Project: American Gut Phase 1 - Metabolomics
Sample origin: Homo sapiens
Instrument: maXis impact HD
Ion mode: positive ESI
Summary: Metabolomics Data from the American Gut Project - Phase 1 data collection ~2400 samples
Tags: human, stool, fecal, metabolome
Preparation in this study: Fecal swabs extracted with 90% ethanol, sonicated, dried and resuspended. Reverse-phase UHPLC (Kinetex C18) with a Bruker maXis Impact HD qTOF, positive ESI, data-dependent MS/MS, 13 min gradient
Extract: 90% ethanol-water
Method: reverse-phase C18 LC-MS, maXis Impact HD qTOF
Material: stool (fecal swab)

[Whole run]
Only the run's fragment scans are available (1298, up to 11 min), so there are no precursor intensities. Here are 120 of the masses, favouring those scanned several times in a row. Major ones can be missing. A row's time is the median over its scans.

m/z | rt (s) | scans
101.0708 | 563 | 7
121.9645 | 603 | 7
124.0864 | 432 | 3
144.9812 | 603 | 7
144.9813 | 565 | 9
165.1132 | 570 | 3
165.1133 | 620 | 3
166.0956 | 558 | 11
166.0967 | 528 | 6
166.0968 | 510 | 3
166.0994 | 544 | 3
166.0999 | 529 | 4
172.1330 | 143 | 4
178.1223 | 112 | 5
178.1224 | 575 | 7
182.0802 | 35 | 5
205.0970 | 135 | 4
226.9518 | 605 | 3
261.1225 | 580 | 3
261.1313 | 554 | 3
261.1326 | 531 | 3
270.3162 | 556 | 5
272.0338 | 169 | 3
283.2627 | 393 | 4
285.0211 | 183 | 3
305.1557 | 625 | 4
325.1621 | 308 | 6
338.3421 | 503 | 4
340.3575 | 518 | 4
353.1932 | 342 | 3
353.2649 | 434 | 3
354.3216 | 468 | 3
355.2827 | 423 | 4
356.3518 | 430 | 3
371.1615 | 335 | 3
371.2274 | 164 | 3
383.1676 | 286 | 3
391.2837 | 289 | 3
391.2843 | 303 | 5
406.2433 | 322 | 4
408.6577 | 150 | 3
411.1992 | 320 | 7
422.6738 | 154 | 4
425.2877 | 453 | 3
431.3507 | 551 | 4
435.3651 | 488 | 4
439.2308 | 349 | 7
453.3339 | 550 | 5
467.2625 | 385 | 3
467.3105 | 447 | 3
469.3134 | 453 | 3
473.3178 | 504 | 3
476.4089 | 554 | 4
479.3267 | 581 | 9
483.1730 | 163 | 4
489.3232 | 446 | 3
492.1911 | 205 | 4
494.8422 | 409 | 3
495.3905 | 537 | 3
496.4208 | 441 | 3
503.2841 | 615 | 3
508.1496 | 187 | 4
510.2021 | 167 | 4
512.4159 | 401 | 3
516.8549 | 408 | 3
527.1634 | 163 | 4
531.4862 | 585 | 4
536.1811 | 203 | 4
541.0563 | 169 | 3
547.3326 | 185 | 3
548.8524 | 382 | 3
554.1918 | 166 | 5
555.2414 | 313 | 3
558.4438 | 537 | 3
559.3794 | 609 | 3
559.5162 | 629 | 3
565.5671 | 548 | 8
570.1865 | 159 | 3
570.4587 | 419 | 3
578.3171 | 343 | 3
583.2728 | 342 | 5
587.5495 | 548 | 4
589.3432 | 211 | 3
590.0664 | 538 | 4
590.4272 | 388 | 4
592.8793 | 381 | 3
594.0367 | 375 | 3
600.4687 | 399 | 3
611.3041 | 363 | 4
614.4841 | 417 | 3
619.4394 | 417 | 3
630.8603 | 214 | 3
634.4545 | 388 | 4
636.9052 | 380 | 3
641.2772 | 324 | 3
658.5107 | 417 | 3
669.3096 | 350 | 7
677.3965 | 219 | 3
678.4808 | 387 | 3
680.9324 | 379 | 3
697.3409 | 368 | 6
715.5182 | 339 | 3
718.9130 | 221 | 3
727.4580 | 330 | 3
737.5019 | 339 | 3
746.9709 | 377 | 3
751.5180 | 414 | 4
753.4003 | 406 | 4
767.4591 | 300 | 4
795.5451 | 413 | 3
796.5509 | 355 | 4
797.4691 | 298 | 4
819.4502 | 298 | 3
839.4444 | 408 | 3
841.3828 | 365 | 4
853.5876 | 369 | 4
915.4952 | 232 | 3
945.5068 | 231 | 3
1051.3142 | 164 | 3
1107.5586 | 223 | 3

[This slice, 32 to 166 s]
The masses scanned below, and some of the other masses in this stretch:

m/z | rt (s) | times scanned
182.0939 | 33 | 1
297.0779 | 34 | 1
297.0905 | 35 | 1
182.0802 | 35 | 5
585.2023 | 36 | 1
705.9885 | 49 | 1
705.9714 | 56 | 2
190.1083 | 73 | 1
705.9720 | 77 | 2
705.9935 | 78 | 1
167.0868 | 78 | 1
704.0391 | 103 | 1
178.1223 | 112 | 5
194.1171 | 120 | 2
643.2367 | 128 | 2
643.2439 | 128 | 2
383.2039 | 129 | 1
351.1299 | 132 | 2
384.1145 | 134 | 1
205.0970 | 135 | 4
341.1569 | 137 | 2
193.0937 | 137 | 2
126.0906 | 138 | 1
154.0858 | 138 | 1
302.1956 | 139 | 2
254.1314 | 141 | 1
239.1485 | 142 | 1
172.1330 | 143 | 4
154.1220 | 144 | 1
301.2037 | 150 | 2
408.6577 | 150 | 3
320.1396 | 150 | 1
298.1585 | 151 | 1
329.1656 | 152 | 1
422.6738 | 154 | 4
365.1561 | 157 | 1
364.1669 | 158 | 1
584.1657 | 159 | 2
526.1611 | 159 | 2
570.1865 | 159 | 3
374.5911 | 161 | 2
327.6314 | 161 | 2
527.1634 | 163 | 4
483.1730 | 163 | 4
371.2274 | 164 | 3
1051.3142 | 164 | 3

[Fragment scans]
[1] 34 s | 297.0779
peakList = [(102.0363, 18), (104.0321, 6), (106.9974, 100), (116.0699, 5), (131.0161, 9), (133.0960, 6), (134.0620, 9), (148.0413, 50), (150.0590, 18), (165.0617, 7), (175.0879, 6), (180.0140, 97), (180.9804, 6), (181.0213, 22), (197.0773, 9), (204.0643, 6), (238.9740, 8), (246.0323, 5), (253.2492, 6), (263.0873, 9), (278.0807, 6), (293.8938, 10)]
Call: Fragments with one fitting formula: 133.0960 C5H13N2O2+, 116.0699 C5H10NO2+.

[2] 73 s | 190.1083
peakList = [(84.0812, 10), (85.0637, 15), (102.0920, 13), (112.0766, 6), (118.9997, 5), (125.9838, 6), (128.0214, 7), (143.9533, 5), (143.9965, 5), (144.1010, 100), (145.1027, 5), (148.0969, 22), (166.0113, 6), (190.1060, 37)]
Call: Ion formula C8H16NO4+; adduct and structure open.
Assigned peaks:
  190.1060 C8H16NO4+ (precursor)
  148.0969 C6H14NO3+ (C2H2O lost)
  144.1010 C7H14NO2+ (CH2O2 lost)
  102.0920 C5H12NO+ (C3H4O3 lost)
  85.0637 C5H9O+
  84.0812 C5H10N+

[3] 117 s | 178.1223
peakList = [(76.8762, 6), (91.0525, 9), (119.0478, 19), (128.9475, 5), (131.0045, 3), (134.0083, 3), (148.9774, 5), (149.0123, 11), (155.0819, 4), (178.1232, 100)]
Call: Ion formula probably C11H16NO+. A better scan would help confirm this.

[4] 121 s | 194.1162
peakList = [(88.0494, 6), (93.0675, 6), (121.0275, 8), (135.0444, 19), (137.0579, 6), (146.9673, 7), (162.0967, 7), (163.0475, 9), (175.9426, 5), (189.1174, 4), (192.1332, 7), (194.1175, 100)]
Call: Ion formula C11H16NO2+; adduct and structure open. A better scan would help confirm this.

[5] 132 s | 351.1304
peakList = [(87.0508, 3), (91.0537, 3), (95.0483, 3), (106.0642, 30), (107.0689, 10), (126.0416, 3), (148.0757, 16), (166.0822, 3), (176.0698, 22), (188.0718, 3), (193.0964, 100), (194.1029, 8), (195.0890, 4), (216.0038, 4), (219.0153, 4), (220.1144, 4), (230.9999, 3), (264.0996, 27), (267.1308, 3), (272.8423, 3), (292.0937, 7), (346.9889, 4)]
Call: Fragments with one fitting formula: 106.0642 C7H8N+. Ranked ion formulas (unconfirmed): C15H19N4O6+, score 0.11.

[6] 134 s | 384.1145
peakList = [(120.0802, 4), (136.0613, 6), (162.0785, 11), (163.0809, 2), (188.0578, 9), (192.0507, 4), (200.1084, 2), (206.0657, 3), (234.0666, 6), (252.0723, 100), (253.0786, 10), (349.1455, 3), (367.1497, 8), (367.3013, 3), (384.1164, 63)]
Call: C14H17N5O8, [M+H]+: S-N6-succinyladenosine or an isomer (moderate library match). O=C(O)CC(Nc1ncnc2c1ncn2C1OC(CO)C(O)C1O)C(=O)O.
Assigned peaks:
  384.1164 C14H18N5O8+ (precursor)
  252.0723 C9H10N5O4+
  162.0785 C9H10N2O+•
  136.0613 C5H6N5+

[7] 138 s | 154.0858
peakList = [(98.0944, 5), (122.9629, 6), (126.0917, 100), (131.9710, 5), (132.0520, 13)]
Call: Ion formula C8H12NO2+; adduct and structure open.
Assigned peaks:
  126.0917 C7H12NO+ (CO lost)
Possible structures for C8H13NO3 [M+H-H2O]+ (probability):
  Levetiracetam acid, CCC(C(=O)O)N1CCCC1=O: 0.25
  other: 0.75

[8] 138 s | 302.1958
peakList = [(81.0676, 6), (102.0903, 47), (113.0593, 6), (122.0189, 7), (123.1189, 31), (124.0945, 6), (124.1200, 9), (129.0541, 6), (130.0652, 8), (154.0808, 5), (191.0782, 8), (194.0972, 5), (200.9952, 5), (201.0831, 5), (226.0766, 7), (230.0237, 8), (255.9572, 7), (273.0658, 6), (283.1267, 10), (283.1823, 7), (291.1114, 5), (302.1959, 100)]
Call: Ion formula probably C15H28NO5+. A better scan would help confirm this.

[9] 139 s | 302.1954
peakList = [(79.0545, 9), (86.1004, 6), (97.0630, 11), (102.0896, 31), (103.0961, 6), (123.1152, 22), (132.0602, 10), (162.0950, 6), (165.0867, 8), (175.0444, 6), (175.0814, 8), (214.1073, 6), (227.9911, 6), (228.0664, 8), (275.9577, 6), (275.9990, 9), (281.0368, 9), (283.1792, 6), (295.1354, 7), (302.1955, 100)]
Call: Ion formula probably C15H28NO5+. A better scan would help confirm this.

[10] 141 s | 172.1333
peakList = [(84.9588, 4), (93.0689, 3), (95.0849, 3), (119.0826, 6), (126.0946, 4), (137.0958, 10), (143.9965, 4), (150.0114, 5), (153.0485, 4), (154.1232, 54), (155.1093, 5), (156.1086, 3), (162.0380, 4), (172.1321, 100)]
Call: Likely gabapentin, NCC1(CC(=O)O)CCCCC1 (C9H17NO2, [M+H]+). A better scan would help confirm this.
Assigned peaks:
  172.1321 C9H18NO2+ (precursor)
  154.1232 C9H16NO+ (H2O lost)
  137.0958 C9H13O+ (H2O + NH3 lost)
  95.0849 C7H11+ (C2H7NO2 lost)
  93.0689 C7H9+
Possible structures for C9H17NO2 [M+H]+ (probability):
  gabapentin, NCC1(CC(=O)O)CCCCC1: 0.81
  other: 0.19

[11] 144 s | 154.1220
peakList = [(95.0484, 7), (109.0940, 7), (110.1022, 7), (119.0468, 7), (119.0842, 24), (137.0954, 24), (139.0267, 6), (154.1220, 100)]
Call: Ion formula probably C9H16NO+.

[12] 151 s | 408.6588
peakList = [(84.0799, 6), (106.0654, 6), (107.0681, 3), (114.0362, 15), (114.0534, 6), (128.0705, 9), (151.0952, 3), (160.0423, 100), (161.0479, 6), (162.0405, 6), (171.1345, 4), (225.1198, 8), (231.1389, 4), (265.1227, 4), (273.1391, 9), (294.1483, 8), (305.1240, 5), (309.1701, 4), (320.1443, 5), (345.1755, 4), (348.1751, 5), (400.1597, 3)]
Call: Fragments with one fitting formula: 106.0654 C7H8N+, 84.0799 C5H10N+.

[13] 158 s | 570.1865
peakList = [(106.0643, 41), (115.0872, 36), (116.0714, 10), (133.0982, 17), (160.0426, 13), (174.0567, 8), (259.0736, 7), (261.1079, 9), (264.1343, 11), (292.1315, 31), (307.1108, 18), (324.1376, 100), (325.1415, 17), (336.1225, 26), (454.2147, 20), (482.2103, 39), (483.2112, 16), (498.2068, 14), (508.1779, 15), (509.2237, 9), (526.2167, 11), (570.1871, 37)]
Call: Ion formula probably C23H32N5O10S+.
Assigned peaks:
  570.1871 C23H32N5O10S+ (precursor)
  508.1779 C22H28N4O10+•
  498.2068 C22H32N3O10+ (CN2S lost)
  482.2103 C22H32N3O9+ (CN2OS lost)
  454.2147 C21H32N3O8+
  264.1343 C13H18N3O3+
  261.1079 C10H17N2O6+
  160.0426 C6H10NO2S+
  115.0872 C5H11N2O+
  106.0643 C7H8N+

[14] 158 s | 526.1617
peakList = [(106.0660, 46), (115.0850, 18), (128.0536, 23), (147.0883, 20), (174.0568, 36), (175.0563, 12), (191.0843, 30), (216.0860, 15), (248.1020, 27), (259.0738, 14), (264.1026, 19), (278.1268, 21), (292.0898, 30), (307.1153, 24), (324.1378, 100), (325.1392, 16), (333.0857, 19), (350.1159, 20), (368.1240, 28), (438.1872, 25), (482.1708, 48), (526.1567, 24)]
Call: Ion formula probably C21H28N5O9S+.
Assigned peaks:
  526.1567 C21H28N5O9S+ (precursor)
  482.1708 C20H28N5O7S+ (CO2 lost)
  438.1872 C20H28N3O8+ (CN2OS lost)
  350.1159 C16H20N3O4S+
  264.1026 C17H14NO2+
  248.1020 C12H14N3O3+
  216.0860 C9H14NO5+
  175.0563 C11H11S+
  147.0883 C4H11N4O2+

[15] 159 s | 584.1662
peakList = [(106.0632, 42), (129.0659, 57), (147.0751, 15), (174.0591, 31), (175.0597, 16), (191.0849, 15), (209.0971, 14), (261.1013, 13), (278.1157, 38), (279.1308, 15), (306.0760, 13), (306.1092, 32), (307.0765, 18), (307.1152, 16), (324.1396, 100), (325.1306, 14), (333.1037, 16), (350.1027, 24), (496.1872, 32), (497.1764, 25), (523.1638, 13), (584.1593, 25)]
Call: Fragments with one fitting formula: 147.0751 C5H11N2O3+.

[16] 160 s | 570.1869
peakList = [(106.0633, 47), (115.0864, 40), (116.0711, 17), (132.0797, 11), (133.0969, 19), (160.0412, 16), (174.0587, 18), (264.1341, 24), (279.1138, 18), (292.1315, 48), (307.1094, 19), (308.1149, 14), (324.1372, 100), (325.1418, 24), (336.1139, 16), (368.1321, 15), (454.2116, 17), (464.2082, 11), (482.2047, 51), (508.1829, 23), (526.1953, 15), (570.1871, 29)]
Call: Ion formula probably C23H32N5O10S+.
Assigned peaks:
  570.1871 C23H32N5O10S+ (precursor)
  526.1953 C22H32N5O8S+ (CO2 lost)
  482.2047 C21H32N5O6S+ (C2O4 lost)
  454.2116 C20H32N5O5S+
  324.1372 C15H22N3O3S+
  264.1341 C13H18N3O3+
  174.0587 C7H12NO2S+
  133.0969 C5H13N2O2+
  132.0797 C9H10N+
  116.0711 C5H10NO2+
  115.0864 C5H11N2O+

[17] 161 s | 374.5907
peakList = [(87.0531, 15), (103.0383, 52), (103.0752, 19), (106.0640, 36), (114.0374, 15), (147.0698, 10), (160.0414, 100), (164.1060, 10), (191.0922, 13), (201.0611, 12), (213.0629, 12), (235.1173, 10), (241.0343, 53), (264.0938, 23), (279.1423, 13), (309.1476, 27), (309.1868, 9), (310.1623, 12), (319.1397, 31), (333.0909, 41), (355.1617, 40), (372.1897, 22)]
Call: Fragments with one fitting formula: 106.0640 C7H8N+, 103.0383 C4H7O3+.

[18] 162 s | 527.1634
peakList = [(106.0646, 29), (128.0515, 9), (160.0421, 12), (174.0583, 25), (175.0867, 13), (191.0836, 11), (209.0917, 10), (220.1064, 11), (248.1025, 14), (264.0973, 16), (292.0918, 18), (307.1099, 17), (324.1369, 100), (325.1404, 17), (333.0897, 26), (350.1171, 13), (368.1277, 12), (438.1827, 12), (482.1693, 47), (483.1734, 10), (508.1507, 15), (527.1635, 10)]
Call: Fragments with one fitting formula: 106.0646 C7H8N+. Ranked ion formulas (unconfirmed): C26H26F2N4O4P+, score 0.22.

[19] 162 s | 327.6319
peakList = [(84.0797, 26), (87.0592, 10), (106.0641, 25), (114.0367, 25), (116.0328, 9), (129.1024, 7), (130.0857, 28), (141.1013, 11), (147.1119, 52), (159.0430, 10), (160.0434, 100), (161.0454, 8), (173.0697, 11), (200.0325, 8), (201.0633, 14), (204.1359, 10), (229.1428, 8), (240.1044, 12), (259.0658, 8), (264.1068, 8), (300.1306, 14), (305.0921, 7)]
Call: Fragments with one fitting formula: 106.0641 C7H8N+, 84.0797 C5H10N+. Often a marker: 84.0797 (lysine or pipecolate immonium); isomers are possible.

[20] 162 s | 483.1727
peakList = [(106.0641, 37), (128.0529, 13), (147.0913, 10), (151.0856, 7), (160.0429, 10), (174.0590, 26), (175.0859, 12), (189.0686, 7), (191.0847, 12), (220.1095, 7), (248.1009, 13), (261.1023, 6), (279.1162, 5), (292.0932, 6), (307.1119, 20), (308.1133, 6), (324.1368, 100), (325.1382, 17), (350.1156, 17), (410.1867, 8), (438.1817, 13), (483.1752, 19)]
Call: Fragments with one fitting formula: 147.0913 C9H11N2+, 106.0641 C7H8N+.

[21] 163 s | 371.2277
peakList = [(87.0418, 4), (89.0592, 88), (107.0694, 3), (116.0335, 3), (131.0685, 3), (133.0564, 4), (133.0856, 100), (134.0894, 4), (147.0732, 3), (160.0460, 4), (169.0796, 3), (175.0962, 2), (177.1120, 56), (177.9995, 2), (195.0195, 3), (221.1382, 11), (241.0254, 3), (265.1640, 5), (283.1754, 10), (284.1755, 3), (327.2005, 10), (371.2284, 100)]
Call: Likely Octaethylene glycol, OCCOCCOCCOCCOCCOCCOCCOCCO (C16H34O9, [M+H]+).
Assigned peaks:
  371.2284 C16H35O9+ (precursor)
  327.2005 C14H31O8+ (C2H4O lost)
  283.1754 C12H27O7+ (*OCCOCCOCCOCCOCCOCCO)
  265.1640 C12H25O6+ (*CCOCCOCCOCCOCCOCCO)
  221.1382 C10H21O5+ (*CCOCCOCCOCCOCCO)
  177.1120 C8H17O4+ (*CCOCCOCCOCCO)
  133.0856 C6H13O3+ (*CCOCCOCCO)
  89.0592 C4H9O2+ (*CCOCCO)
Possible structures for C16H34O9 [M+H]+ (probability):
  Octaethylene glycol, OCCOCCOCCOCCOCCOCCOCCOCCO: 0.88
  other: 0.12

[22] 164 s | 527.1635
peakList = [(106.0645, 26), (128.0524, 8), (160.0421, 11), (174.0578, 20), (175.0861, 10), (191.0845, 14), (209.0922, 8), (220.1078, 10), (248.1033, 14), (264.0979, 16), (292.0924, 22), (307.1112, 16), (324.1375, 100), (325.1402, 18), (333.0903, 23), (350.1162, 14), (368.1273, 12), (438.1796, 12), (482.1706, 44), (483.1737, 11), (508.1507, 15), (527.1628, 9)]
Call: Fragments with one fitting formula: 106.0645 C7H8N+.

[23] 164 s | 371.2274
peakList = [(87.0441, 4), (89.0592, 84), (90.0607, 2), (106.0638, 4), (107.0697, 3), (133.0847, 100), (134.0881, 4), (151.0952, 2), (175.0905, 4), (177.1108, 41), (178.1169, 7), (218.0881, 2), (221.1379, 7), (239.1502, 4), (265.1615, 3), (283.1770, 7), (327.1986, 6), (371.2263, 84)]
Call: Likely Octaethylene glycol, OCCOCCOCCOCCOCCOCCOCCOCCO (C16H34O9, [M+H]+). Likely class: Organooxygen compounds.
Assigned peaks:
  371.2263 C16H35O9+ (precursor)
  221.1379 C10H21O5+ (*CCOCCOCCOCCOCCO)
  177.1108 C8H17O4+ (*CCOCCOCCOCCO)
  133.0847 C6H13O3+ (*CCOCCOCCO)
  89.0592 C4H9O2+ (*CCOCCO)
Possible structures for C16H34O9 [M+H]+ (probability):
  Octaethylene glycol, OCCOCCOCCOCCOCCOCCOCCOCCO: 0.89
  other: 0.11

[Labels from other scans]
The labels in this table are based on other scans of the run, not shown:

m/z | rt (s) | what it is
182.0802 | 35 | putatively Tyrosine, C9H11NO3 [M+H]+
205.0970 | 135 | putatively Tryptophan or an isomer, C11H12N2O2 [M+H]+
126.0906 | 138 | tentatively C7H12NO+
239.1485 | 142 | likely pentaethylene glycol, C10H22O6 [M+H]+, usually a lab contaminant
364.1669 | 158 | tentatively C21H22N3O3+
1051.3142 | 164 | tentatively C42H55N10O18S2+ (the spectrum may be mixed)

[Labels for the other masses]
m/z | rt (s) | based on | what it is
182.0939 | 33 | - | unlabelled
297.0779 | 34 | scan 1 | unlabelled
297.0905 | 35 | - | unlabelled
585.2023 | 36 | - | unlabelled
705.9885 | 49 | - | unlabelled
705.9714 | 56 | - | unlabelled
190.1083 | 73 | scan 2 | C8H16NO4+
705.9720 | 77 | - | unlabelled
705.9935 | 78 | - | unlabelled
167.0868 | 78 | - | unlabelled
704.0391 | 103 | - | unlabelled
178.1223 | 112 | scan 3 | tentatively C11H16NO+
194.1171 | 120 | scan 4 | probably C11H16NO2+
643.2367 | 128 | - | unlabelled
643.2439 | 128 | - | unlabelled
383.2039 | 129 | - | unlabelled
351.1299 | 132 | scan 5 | unlabelled
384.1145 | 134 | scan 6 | tentatively S-N6-succinyladenosine or an isomer, C14H17N5O8 [M+H]+
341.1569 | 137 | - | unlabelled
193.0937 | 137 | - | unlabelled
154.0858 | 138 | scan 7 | C8H12NO2+
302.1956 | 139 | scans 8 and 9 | tentatively C15H28NO5+
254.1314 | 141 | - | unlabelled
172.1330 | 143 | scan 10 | likely gabapentin, C9H17NO2 [M+H]+
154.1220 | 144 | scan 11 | tentatively C9H16NO+
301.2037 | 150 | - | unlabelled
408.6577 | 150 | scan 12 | unlabelled
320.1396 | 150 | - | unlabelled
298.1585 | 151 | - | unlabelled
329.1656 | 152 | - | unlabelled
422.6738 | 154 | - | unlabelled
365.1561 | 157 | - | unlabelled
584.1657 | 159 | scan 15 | unlabelled
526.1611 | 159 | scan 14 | tentatively C21H28N5O9S+
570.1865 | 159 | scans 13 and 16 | tentatively C23H32N5O10S+
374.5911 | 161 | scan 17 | unlabelled
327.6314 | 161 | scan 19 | unlabelled
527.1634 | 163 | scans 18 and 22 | unlabelled
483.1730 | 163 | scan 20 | unlabelled
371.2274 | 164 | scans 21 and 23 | likely Octaethylene glycol, C16H34O9 [M+H]+, usually a lab contaminant